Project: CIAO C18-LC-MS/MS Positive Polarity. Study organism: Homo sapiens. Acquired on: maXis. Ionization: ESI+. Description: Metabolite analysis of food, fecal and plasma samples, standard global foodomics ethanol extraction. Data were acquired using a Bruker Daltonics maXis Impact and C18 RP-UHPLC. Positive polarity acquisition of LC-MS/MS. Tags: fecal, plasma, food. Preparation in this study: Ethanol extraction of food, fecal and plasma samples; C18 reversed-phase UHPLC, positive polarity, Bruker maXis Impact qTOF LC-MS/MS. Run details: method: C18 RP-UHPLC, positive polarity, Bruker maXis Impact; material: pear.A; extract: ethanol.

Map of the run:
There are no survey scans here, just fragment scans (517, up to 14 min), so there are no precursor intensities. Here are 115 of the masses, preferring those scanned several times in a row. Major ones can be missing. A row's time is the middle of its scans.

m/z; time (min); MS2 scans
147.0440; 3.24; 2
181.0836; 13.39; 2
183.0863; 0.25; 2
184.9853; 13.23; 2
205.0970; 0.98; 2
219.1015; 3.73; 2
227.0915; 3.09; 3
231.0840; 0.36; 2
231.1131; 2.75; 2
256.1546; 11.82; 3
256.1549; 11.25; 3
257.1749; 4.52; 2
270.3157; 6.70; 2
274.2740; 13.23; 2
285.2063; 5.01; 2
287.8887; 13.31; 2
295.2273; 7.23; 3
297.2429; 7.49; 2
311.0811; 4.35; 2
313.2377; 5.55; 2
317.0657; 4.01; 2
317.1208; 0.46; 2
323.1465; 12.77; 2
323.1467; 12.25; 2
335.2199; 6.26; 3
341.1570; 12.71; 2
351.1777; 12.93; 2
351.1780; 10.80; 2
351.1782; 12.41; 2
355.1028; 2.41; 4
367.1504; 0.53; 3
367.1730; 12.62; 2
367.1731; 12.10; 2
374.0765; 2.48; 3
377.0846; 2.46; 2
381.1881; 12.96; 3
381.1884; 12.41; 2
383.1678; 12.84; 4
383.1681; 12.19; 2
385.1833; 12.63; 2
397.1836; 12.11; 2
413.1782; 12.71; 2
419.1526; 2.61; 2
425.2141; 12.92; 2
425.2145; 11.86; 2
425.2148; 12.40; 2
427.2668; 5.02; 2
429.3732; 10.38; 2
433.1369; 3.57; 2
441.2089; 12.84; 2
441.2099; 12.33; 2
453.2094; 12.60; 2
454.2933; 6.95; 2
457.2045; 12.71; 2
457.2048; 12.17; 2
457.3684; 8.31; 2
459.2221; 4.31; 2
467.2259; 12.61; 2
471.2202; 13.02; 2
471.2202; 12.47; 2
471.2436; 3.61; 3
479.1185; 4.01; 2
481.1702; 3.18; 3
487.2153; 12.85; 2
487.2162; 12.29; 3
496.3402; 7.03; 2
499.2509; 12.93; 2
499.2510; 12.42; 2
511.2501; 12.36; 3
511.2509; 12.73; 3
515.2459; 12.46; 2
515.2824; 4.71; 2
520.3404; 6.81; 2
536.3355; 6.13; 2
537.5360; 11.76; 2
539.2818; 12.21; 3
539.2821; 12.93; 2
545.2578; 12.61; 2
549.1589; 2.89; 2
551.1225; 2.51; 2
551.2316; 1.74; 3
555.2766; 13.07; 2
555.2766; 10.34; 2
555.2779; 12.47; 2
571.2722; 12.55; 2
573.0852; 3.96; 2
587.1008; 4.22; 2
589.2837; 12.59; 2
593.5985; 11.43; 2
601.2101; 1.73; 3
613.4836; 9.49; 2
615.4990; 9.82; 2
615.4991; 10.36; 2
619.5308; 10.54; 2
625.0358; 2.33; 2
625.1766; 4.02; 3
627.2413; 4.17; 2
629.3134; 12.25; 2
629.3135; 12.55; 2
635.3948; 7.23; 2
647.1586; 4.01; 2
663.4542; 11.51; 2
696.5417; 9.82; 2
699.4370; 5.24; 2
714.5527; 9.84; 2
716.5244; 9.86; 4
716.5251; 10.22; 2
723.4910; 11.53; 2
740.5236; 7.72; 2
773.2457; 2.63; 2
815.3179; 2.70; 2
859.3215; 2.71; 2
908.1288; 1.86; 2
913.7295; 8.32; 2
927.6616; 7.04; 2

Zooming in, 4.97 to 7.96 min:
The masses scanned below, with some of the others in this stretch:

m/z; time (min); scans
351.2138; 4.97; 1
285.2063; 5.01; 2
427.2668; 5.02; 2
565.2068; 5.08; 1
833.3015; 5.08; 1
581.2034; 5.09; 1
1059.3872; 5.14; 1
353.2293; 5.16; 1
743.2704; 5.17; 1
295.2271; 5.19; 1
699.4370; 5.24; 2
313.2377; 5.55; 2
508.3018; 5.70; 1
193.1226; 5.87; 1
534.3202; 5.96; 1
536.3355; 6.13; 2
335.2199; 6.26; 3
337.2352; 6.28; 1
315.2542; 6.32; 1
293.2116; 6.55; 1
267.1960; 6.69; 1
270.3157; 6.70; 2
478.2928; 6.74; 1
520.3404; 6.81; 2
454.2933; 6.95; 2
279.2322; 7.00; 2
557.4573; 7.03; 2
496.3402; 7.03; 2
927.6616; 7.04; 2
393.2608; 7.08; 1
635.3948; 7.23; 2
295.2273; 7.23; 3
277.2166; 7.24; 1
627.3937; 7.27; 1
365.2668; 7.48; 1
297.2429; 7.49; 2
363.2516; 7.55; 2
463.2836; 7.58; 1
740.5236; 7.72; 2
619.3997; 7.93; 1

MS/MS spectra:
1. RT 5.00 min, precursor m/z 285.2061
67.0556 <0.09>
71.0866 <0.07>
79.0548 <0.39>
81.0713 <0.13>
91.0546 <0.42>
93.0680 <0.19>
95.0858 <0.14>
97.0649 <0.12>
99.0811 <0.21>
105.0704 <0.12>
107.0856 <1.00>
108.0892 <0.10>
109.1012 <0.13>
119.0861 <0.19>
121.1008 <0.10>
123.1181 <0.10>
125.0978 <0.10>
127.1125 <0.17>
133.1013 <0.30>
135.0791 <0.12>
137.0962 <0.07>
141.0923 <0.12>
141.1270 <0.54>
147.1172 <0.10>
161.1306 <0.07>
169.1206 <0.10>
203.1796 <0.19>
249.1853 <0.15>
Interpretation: Ion C16H29O4+, likely [M+H]+ of C16H28O4; structure open.
Peak formulas, by exact mass:
- m/z 71.0866 C5H11+
- m/z 79.0548 C6H7+
- m/z 91.0546 C7H7+
- m/z 95.0858 C7H11+
- m/z 97.0649 C6H9O+
- m/z 99.0811 C6H11O+
- m/z 105.0704 C8H9+
- m/z 107.0856 C8H11+
- m/z 109.1012 C8H13+
- m/z 119.0861 C9H11+
- m/z 121.1008 C9H13+
- m/z 127.1125 C8H15O+
- m/z 133.1013 C10H13+
- m/z 137.0962 C9H13O+
- m/z 141.1270 C9H17O+
- m/z 147.1172 C11H15+
- m/z 203.1796 C15H23+
- m/z 249.1853 C16H25O2+ (2 H2O lost)

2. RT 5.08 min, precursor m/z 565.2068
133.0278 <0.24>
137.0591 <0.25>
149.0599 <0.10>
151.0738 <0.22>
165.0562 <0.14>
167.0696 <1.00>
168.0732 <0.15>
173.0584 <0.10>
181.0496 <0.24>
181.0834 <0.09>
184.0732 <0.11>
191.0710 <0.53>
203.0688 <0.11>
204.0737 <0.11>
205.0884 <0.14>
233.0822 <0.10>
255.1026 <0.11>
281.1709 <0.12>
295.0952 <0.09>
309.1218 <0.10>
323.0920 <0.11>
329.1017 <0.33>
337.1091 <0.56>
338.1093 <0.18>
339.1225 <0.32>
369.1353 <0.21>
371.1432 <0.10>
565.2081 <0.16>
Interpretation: Best ion formula, uncertain: C31H33O10+.
Peak formulas, by exact mass:
- m/z 133.0278 C8H5O2+
- m/z 149.0599 C9H9O2+
- m/z 167.0696 C9H11O3+
- m/z 181.0496 C9H9O4+
- m/z 191.0710 C11H11O3+
- m/z 255.1026 C16H15O3+
- m/z 295.0952 C18H15O4+
- m/z 323.0920 C19H15O5+
- m/z 329.1017 C18H17O6+
- m/z 339.1225 C20H19O5+
- m/z 369.1353 C21H21O6+
- m/z 371.1432 C28H19O+
- m/z 565.2081 precursor

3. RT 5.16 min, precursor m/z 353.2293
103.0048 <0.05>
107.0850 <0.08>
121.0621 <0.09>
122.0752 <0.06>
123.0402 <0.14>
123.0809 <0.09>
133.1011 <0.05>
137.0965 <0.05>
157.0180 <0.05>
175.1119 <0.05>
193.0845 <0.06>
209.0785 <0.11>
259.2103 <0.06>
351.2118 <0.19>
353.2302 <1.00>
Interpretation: Small ions: 137.0965 C9H13O+, 133.1011 C10H13+, 123.0809 C8H11O+, 107.0850 C8H11+. No formula scored well. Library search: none.

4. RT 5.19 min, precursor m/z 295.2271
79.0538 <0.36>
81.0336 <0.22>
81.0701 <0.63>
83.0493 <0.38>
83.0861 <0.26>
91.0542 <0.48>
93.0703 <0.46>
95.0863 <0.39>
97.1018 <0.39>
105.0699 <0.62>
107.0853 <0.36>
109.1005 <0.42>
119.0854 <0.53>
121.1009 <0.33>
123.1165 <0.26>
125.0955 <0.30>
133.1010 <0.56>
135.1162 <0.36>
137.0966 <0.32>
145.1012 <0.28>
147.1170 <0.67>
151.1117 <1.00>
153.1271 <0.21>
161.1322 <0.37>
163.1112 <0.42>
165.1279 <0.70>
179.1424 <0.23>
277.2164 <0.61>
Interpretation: Tentatively the lipid FA 18:3;O (C18H30O3, [M+H]+).
Peak formulas, by exact mass:
- m/z 79.0538 C6H7+
- m/z 81.0336 C5H5O+
- m/z 81.0701 C6H9+
- m/z 83.0493 C5H7O+
- m/z 83.0861 C6H11+
- m/z 91.0542 C7H7+
- m/z 93.0703 C7H9+
- m/z 95.0863 C7H11+
- m/z 97.1018 C7H13+
- m/z 105.0699 C8H9+
- m/z 107.0853 C8H11+
- m/z 109.1005 C8H13+
- m/z 119.0854 C9H11+
- m/z 121.1009 C9H13+
- m/z 123.1165 C9H15+
- m/z 125.0955 C8H13O+
- m/z 133.1010 C10H13+
- m/z 135.1162 C10H15+
- m/z 137.0966 C9H13O+
- m/z 145.1012 C11H13+
- m/z 147.1170 C11H15+
- m/z 151.1117 C10H15O+
- m/z 153.1271 C10H17O+
- m/z 161.1322 C12H17+
- m/z 163.1112 C11H15O+
- m/z 165.1279 C11H17O+
- m/z 179.1424 C12H19O+
- m/z 277.2164 C18H29O2+ (H2O lost)

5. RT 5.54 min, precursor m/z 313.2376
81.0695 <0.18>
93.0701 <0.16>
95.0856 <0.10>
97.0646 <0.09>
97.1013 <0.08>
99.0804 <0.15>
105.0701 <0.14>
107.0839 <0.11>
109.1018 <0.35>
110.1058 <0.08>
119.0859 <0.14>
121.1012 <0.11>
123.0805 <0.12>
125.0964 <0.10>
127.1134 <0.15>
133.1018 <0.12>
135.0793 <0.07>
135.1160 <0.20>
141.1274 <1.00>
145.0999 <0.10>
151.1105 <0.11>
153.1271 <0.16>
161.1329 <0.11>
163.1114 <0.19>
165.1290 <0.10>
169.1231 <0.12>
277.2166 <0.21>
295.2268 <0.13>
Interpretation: Ion formula C18H33O4+; adduct and structure open.
Peak formulas, by exact mass:
- m/z 81.0695 C6H9+
- m/z 93.0701 C7H9+
- m/z 95.0856 C7H11+
- m/z 97.0646 C6H9O+
- m/z 97.1013 C7H13+
- m/z 99.0804 C6H11O+
- m/z 105.0701 C8H9+
- m/z 109.1018 C8H13+
- m/z 119.0859 C9H11+
- m/z 121.1012 C9H13+
- m/z 123.0805 C8H11O+
- m/z 125.0964 C8H13O+
- m/z 133.1018 C10H13+
- m/z 135.1160 C10H15+
- m/z 141.1274 C9H17O+
- m/z 153.1271 C10H17O+
- m/z 161.1329 C12H17+
- m/z 163.1114 C11H15O+
- m/z 169.1231 C10H17O2+
- m/z 277.2166 C18H29O2+ (2 H2O lost)
- m/z 295.2268 C18H31O3+ (H2O lost)

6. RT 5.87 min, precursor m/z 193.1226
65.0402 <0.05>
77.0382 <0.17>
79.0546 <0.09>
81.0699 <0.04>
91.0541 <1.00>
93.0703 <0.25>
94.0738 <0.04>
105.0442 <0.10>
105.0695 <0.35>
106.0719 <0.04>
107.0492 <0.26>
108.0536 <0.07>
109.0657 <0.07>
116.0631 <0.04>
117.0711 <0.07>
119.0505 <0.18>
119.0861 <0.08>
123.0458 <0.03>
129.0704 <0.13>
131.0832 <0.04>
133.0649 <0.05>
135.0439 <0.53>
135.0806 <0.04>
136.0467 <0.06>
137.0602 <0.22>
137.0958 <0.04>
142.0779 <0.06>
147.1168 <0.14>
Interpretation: [M+H]+ of C12H16O2; best candidate, uncertain: Senkyunolide A, CCCCC1OC(=O)C2=C1CCC=C2.
Peak formulas, by exact mass:
- m/z 77.0382 C6H5+
- m/z 79.0546 C6H7+
- m/z 81.0699 C6H9+
- m/z 91.0541 C7H7+
- m/z 93.0703 C7H9+
- m/z 105.0695 C8H9+ (C4H8O2 lost)
- m/z 107.0492 C7H7O+ (C5H10O lost)
- m/z 109.0657 C7H9O+ (C5H8O lost)
- m/z 119.0861 C9H11+ (C3H6O2 lost)
- m/z 129.0704 C10H9+
- m/z 133.0649 C9H9O+ (C3H8O lost)
- m/z 135.0439 C8H7O2+ (C4H10 lost)
- m/z 147.1168 C11H15+ (CH2O2 lost)
Structure candidates for C12H16O2 [M+H]+, most likely first:
- Senkyunolide A, CCCCC1OC(=O)C2=C1CCC=C2: 0.55
- 3-butan-2-yl-4,5-dihydro-3H-2-benzofuran-1-one, CCC(C)C1OC(=O)C2=C1CCC=C2: 0.05
- not listed: 0.40

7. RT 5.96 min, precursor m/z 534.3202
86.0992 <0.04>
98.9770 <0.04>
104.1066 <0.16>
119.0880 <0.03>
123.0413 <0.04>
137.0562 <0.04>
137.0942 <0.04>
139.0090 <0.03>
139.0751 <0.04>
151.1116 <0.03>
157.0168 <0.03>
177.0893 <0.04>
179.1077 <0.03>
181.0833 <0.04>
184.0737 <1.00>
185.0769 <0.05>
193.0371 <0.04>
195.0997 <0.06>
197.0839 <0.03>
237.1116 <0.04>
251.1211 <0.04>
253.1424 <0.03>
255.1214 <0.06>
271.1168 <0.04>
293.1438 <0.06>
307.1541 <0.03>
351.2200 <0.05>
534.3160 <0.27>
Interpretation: Best ion formula, uncertain: C26H49NO8P+. Likely class: Glycerophospholipids.
Peak formulas, by exact mass:
- m/z 104.1066 C5H14NO+
- m/z 139.0751 C8H11O2+
- m/z 184.0737 C5H15NO4P+
- m/z 534.3160 precursor

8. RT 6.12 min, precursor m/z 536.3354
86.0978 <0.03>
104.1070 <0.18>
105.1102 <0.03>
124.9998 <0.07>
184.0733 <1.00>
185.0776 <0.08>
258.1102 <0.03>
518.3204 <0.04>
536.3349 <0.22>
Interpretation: Tentatively the lipid LPC 18:2;O (C26H50NO8P, [M+H]+).
Peak formulas, by exact mass:
- m/z 104.1070 C5H14NO+
- m/z 124.9998 C2H6O4P+
- m/z 184.0733 C5H15NO4P+
- m/z 536.3349 precursor

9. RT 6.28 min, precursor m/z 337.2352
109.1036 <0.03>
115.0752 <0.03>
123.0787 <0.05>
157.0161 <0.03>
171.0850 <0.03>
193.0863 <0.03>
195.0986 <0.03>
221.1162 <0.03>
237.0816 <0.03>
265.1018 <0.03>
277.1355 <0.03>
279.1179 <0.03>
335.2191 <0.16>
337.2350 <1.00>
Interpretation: Best ion formula, uncertain: C18H34NaO4+.

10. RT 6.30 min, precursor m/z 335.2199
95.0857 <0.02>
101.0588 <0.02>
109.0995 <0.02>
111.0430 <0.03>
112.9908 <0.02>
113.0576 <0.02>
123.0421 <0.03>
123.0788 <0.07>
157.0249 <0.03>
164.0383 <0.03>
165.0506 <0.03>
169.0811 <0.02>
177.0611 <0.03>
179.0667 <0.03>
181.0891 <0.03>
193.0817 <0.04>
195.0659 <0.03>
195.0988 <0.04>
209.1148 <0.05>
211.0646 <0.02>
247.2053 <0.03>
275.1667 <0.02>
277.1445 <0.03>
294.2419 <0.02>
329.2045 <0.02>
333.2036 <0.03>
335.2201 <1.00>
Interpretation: Best ion formula, uncertain: C18H32NaO4+.

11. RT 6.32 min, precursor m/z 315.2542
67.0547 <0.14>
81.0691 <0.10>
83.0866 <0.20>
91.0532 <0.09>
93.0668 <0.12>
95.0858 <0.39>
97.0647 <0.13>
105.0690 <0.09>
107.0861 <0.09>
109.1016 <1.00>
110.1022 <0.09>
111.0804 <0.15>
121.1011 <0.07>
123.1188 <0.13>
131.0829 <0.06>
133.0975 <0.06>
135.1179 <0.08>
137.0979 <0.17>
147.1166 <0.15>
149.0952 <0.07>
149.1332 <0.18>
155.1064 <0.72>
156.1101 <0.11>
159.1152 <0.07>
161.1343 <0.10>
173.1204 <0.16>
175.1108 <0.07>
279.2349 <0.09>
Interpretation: Ion C18H35O4+, likely [M+H]+ of C18H34O4; structure open.
Peak formulas, by exact mass:
- m/z 67.0547 C5H7+
- m/z 81.0691 C6H9+
- m/z 95.0858 C7H11+
- m/z 97.0647 C6H9O+
- m/z 105.0690 C8H9+
- m/z 107.0861 C8H11+
- m/z 109.1016 C8H13+
- m/z 111.0804 C7H11O+
- m/z 121.1011 C9H13+
- m/z 135.1179 C10H15+
- m/z 147.1166 C11H15+
- m/z 149.0952 C10H13O+
- m/z 149.1332 C11H17+
- m/z 155.1064 C9H15O2+

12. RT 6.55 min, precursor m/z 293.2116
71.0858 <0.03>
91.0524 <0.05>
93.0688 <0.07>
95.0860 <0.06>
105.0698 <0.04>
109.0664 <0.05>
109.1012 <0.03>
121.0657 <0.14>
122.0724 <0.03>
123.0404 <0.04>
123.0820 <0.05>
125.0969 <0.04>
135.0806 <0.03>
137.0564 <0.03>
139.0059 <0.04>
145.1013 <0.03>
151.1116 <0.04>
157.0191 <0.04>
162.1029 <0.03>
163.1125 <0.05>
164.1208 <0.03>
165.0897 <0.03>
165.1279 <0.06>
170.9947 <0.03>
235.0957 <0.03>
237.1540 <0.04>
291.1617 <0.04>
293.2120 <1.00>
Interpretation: Best ion formula, uncertain: C18H29O3+.

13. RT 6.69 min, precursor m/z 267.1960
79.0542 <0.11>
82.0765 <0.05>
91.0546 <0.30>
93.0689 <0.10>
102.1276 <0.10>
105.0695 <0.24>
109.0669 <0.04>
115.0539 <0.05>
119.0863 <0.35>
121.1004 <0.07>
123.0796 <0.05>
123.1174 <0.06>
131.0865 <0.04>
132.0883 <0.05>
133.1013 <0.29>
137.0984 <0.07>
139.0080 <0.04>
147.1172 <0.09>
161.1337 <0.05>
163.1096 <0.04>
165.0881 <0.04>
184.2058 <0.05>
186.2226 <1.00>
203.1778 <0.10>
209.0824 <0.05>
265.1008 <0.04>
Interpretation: Best ion formula, uncertain: C16H27O3+.
Peak formulas, by exact mass:
- m/z 79.0542 C6H7+
- m/z 91.0546 C7H7+
- m/z 105.0695 C8H9+
- m/z 115.0539 C9H7+
- m/z 119.0863 C9H11+
- m/z 121.1004 C9H13+
- m/z 123.0796 C8H11O+
- m/z 123.1174 C9H15+
- m/z 131.0865 C10H11+
- m/z 133.1013 C10H13+
- m/z 147.1172 C11H15+

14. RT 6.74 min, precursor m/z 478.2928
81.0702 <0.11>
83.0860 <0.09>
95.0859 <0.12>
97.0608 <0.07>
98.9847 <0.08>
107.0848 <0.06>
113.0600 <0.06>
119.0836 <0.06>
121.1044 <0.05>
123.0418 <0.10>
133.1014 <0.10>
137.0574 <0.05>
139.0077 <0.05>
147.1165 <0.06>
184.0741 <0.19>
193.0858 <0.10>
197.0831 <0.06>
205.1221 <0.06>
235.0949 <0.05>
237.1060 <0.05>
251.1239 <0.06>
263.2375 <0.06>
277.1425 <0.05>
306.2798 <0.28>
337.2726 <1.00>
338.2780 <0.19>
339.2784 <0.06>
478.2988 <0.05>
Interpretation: Ion formula C23H45NO7P+; adduct and structure open. Likely class: Glycerophospholipids.
Peak formulas, by exact mass:
- m/z 81.0702 C6H9+
- m/z 83.0860 C6H11+
- m/z 95.0859 C7H11+
- m/z 98.9847 H4O4P+
- m/z 107.0848 C8H11+
- m/z 113.0600 C6H9O2+
- m/z 133.1014 C10H13+
- m/z 147.1165 C11H15+
- m/z 184.0741 C5H15NO4P+
- m/z 193.0858 C11H13O3+
- m/z 205.1221 C13H17O2+
- m/z 263.2375 C18H31O+
- m/z 306.2798 C20H36NO+
- m/z 337.2726 C21H37O3+
- m/z 478.2988 precursor

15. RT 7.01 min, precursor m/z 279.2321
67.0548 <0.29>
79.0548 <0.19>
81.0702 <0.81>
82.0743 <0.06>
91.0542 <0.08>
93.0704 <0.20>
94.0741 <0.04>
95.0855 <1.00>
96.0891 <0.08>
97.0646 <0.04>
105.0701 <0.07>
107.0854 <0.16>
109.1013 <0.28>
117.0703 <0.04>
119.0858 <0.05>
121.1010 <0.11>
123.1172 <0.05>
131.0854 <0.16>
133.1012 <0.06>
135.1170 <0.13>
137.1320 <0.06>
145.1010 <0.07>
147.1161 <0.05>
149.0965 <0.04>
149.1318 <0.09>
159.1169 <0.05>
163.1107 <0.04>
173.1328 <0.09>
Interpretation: Ion formula C18H31O2+; adduct and structure open. Likely class: Fatty Acyls.
Peak formulas, by exact mass:
- m/z 67.0548 C5H7+
- m/z 79.0548 C6H7+
- m/z 81.0702 C6H9+
- m/z 91.0542 C7H7+
- m/z 93.0704 C7H9+
- m/z 95.0855 C7H11+
- m/z 105.0701 C8H9+
- m/z 107.0854 C8H11+
- m/z 109.1013 C8H13+
- m/z 119.0858 C9H11+
- m/z 121.1010 C9H13+
- m/z 123.1172 C9H15+
- m/z 131.0854 C10H11+
- m/z 133.1012 C10H13+
- m/z 135.1170 C10H15+
- m/z 137.1320 C10H17+
- m/z 145.1010 C11H13+
- m/z 147.1161 C11H15+
- m/z 149.0965 C10H13O+
- m/z 149.1318 C11H17+

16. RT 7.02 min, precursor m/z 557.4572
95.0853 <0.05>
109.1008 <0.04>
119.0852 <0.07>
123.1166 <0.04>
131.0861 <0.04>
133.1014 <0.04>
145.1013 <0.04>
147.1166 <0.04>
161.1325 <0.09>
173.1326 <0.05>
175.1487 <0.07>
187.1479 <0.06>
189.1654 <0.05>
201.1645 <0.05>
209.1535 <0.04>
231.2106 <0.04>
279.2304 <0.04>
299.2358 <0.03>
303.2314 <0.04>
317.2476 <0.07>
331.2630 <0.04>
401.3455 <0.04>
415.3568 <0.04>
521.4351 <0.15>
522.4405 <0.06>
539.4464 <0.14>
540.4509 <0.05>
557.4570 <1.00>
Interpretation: Best ion formula, uncertain: C36H61O4+.
Peak formulas, by exact mass:
- m/z 95.0853 C7H11+
- m/z 109.1008 C8H13+
- m/z 119.0852 C9H11+
- m/z 123.1166 C9H15+
- m/z 131.0861 C10H11+
- m/z 133.1014 C10H13+
- m/z 145.1013 C11H13+
- m/z 147.1166 C11H15+
- m/z 161.1325 C12H17+
- m/z 173.1326 C13H17+
- m/z 175.1487 C13H19+
- m/z 187.1479 C14H19+
- m/z 201.1645 C15H21+
- m/z 209.1535 C13H21O2+
- m/z 231.2106 C17H27+
- m/z 299.2358 C21H31O+
- m/z 303.2314 C20H31O2+
- m/z 317.2476 C21H33O2+
- m/z 331.2630 C22H35O2+
- m/z 415.3568 C28H47O2+
- m/z 521.4351 C36H57O2+ (2 H2O lost)
- m/z 539.4464 C36H59O3+ (H2O lost)
- m/z 557.4570 precursor

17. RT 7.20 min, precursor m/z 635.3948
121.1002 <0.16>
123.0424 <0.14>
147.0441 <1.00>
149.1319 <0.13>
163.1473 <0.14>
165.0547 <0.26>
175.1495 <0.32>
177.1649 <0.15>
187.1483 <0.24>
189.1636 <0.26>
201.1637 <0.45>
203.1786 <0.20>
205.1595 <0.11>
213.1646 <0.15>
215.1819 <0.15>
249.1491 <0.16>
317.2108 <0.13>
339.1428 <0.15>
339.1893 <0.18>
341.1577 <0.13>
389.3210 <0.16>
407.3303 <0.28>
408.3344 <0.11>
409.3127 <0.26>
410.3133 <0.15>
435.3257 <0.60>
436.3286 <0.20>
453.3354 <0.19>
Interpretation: Ion C39H55O7+, likely [M+H]+ of C39H54O7; structure open.
Peak formulas, by exact mass:
- m/z 147.0441 C9H7O2+
- m/z 149.1319 C11H17+
- m/z 163.1473 C12H19+
- m/z 165.0547 C9H9O3+
- m/z 177.1649 C13H21+
- m/z 187.1483 C14H19+
- m/z 189.1636 C14H21+
- m/z 201.1637 C15H21+
- m/z 203.1786 C15H23+
- m/z 205.1595 C14H21O+
- m/z 213.1646 C16H21+
- m/z 249.1491 C15H21O3+
- m/z 317.2108 C20H29O3+
- m/z 339.1428 C17H23O7+
- m/z 389.3210 C29H41+
- m/z 407.3303 C29H43O+
- m/z 435.3257 C30H43O2+
- m/z 453.3354 C30H45O3+

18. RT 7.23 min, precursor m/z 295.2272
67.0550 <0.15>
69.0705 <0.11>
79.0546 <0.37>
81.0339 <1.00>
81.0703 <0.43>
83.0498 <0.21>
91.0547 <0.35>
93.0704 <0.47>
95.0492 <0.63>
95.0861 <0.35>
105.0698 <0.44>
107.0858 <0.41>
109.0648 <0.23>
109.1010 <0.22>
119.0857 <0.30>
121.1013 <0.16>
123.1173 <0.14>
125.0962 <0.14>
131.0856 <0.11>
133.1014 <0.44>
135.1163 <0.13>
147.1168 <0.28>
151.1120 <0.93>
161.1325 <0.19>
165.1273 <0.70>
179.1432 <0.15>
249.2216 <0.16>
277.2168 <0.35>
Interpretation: Tentatively the lipid FA 18:3;O (C18H30O3, [M+H]+).
Peak formulas, by exact mass:
- m/z 67.0550 C5H7+
- m/z 69.0705 C5H9+
- m/z 79.0546 C6H7+
- m/z 81.0339 C5H5O+
- m/z 81.0703 C6H9+
- m/z 83.0498 C5H7O+
- m/z 91.0547 C7H7+
- m/z 93.0704 C7H9+
- m/z 95.0492 C6H7O+
- m/z 95.0861 C7H11+
- m/z 105.0698 C8H9+
- m/z 107.0858 C8H11+
- m/z 109.0648 C7H9O+
- m/z 109.1010 C8H13+
- m/z 119.0857 C9H11+
- m/z 121.1013 C9H13+
- m/z 123.1173 C9H15+
- m/z 125.0962 C8H13O+
- m/z 131.0856 C10H11+
- m/z 133.1014 C10H13+
- m/z 135.1163 C10H15+
- m/z 147.1168 C11H15+
- m/z 151.1120 C10H15O+
- m/z 161.1325 C12H17+
- m/z 165.1273 C11H17O+
- m/z 179.1432 C12H19O+
- m/z 249.2216 C17H29O+ (CH2O2 lost)
- m/z 277.2168 C18H29O2+ (H2O lost)

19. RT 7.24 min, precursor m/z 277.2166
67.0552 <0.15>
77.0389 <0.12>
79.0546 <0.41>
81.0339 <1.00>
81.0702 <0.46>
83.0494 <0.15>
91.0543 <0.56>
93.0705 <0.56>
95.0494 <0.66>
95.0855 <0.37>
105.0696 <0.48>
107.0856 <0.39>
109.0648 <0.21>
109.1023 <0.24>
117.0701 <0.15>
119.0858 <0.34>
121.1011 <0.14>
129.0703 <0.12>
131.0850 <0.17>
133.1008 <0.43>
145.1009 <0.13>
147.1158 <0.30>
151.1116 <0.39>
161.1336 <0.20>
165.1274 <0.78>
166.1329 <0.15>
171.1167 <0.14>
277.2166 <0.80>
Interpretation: Comes out with scan 18, and together they fit one molecule, C18H30O3, as [M+H]+ there and [M+H-H2O]+ here. So this ion is probably C18H29O2+.
Peak formulas, by exact mass:
- m/z 67.0552 C5H7+
- m/z 77.0389 C6H5+
- m/z 79.0546 C6H7+
- m/z 81.0339 C5H5O+
- m/z 81.0702 C6H9+
- m/z 83.0494 C5H7O+
- m/z 91.0543 C7H7+
- m/z 93.0705 C7H9+
- m/z 95.0494 C6H7O+
- m/z 95.0855 C7H11+
- m/z 105.0696 C8H9+
- m/z 107.0856 C8H11+
- m/z 109.0648 C7H9O+
- m/z 117.0701 C9H9+
- m/z 119.0858 C9H11+
- m/z 121.1011 C9H13+
- m/z 129.0703 C10H9+
- m/z 131.0850 C10H11+
- m/z 133.1008 C10H13+
- m/z 145.1009 C11H13+
- m/z 151.1116 C10H15O+
- m/z 165.1274 C11H17O+
- m/z 277.2166 precursor

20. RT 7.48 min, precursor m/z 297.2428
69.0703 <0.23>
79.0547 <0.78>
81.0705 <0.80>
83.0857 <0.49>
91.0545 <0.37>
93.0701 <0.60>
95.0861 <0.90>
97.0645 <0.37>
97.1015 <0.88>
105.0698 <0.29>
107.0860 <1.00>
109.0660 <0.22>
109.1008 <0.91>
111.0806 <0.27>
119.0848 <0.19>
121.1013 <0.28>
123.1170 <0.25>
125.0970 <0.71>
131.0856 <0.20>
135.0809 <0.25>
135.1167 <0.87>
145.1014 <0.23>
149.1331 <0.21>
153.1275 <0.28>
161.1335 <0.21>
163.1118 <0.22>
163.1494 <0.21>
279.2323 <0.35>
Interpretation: Ion formula C18H33O3+; adduct and structure open.
Peak formulas, by exact mass:
- m/z 69.0703 C5H9+
- m/z 79.0547 C6H7+
- m/z 81.0705 C6H9+
- m/z 83.0857 C6H11+
- m/z 91.0545 C7H7+
- m/z 93.0701 C7H9+
- m/z 95.0861 C7H11+
- m/z 97.0645 C6H9O+
- m/z 97.1015 C7H13+
- m/z 105.0698 C8H9+
- m/z 107.0860 C8H11+
- m/z 109.1008 C8H13+
- m/z 111.0806 C7H11O+
- m/z 119.0848 C9H11+
- m/z 121.1013 C9H13+
- m/z 123.1170 C9H15+
- m/z 125.0970 C8H13O+
- m/z 131.0856 C10H11+
- m/z 135.0809 C9H11O+
- m/z 135.1167 C10H15+
- m/z 145.1014 C11H13+
- m/z 149.1331 C11H17+
- m/z 153.1275 C10H17O+
- m/z 161.1335 C12H17+
- m/z 163.1118 C11H15O+
- m/z 279.2323 C18H31O2+ (H2O lost)

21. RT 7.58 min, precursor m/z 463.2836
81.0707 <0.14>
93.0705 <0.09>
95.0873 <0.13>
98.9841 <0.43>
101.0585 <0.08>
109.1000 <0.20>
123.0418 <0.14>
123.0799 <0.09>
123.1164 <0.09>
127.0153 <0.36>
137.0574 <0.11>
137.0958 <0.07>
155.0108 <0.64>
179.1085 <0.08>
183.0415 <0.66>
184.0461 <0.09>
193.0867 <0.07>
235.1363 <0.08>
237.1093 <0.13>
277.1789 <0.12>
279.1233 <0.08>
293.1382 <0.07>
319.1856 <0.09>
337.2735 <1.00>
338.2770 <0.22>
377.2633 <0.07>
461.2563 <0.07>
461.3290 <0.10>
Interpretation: Ion C23H44O7P+, likely [M+H]+ of C23H43O7P; structure open. Likely class: Glycerophospholipids.
Peak formulas, by exact mass:
- m/z 81.0707 C6H9+
- m/z 93.0705 C7H9+
- m/z 98.9841 H4O4P+
- m/z 123.0799 C8H11O+
- m/z 123.1164 C9H15+
- m/z 127.0153 C2H8O4P+
- m/z 137.0958 C9H13O+
- m/z 155.0108 C3H8O5P+
- m/z 183.0415 C5H12O5P+
- m/z 193.0867 C11H13O3+
- m/z 337.2735 C21H37O3+
Structure candidates for C23H43O7P [M+H]+, most likely first:
- CCCCCC=CCC=CCCCCCCCC(=O)OCC(O)COP(=O)(O)OCC: 0.50
- CCCCCC=CCC=CCCCCCCCC(=O)OC(CO)COP(=O)(O)OCC (in silico): 0.03
- not listed: 0.47

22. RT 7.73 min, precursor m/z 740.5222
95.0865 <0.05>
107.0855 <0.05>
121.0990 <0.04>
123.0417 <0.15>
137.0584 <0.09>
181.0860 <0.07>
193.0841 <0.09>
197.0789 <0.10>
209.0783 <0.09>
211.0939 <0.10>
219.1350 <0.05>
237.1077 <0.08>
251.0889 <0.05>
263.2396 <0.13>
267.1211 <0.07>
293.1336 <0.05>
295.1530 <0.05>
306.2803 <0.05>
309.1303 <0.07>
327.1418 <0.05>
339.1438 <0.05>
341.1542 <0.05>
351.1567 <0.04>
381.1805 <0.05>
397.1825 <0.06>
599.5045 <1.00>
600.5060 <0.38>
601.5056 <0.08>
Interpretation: phosphatidylethanolamine; PE 36:4; C41H74NO8P; [M+H]+.
Peak formulas, by exact mass:
- m/z 95.0865 C7H11+
- m/z 107.0855 C8H11+
- m/z 181.0860 C10H13O3+
- m/z 293.1336 C23H17+
- m/z 295.1530 C16H23O5+
- m/z 306.2803 C20H36NO+
- m/z 341.1542 C24H21O2+
- m/z 351.1567 C15H28O7P+
- m/z 599.5045 C39H67O4+

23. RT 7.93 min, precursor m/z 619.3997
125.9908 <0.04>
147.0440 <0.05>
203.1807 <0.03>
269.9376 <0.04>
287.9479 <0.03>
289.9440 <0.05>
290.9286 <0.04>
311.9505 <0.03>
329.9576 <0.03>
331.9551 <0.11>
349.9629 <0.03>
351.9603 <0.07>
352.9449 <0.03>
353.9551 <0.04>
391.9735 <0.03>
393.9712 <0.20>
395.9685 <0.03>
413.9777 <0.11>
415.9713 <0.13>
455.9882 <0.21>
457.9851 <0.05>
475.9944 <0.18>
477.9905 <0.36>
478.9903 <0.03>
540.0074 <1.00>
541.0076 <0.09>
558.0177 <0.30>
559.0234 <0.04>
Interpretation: Best ion formula, uncertain: C39H55O6+. The call may need more than this one scan. Much of the strong signal is not assigned to this ion.

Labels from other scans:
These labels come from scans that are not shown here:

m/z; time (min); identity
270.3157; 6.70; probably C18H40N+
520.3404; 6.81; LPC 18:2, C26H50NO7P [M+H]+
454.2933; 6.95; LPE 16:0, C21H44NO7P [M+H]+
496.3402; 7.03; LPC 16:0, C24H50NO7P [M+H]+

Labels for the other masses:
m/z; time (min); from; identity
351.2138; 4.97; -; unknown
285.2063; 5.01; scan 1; probably C16H28O4 [M+H]+
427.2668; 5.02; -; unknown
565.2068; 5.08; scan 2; tentatively C31H33O10+
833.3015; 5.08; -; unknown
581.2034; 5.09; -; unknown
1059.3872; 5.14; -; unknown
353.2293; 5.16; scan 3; unknown
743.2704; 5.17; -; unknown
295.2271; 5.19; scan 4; tentatively FA 18:3;O, C18H30O3 [M+H]+
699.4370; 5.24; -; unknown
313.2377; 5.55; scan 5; C18H33O4+
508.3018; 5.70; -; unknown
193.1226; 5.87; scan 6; tentatively Senkyunolide A, C12H16O2 [M+H]+
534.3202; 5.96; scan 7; tentatively C26H49NO8P+
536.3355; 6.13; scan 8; tentatively LPC 18:2;O, C26H50NO8P [M+H]+
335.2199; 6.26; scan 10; tentatively C18H32NaO4+
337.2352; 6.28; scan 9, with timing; probably [M+Na]+ of the molecule that gives 315.2542 (C18H34O4)
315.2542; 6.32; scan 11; probably C18H34O4 [M+H]+
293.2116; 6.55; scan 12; tentatively C18H29O3+
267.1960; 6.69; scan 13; tentatively C16H27O3+
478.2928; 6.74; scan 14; C23H45NO7P+
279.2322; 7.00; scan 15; C18H31O2+
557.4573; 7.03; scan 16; tentatively C36H61O4+
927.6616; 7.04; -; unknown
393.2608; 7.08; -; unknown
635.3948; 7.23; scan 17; probably C39H54O7 [M+H]+
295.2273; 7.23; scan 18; tentatively FA 18:3;O, C18H30O3 [M+H]+
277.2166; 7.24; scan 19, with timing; probably [M+H-H2O]+ of the molecule that gives 295.2273 (tentatively FA 18:3;O)
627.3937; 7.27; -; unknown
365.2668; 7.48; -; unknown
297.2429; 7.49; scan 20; C18H33O3+
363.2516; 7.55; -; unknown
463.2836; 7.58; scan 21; probably C23H43O7P [M+H]+
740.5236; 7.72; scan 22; PE 36:4, C41H74NO8P [M+H]+
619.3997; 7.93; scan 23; tentatively C39H55O6+ (the spectrum may be mixed)

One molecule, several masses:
- At 6.32 min, 2 masses probably come from one molecule, C18H34O4: 315.2542 [M+H]+ and 337.2352 [M+Na]+.
- At 7.23 min, 2 masses probably come from one molecule, tentatively FA 18:3;O (C18H30O3): 295.2273 [M+H]+ and 277.2166 [M+H-H2O]+.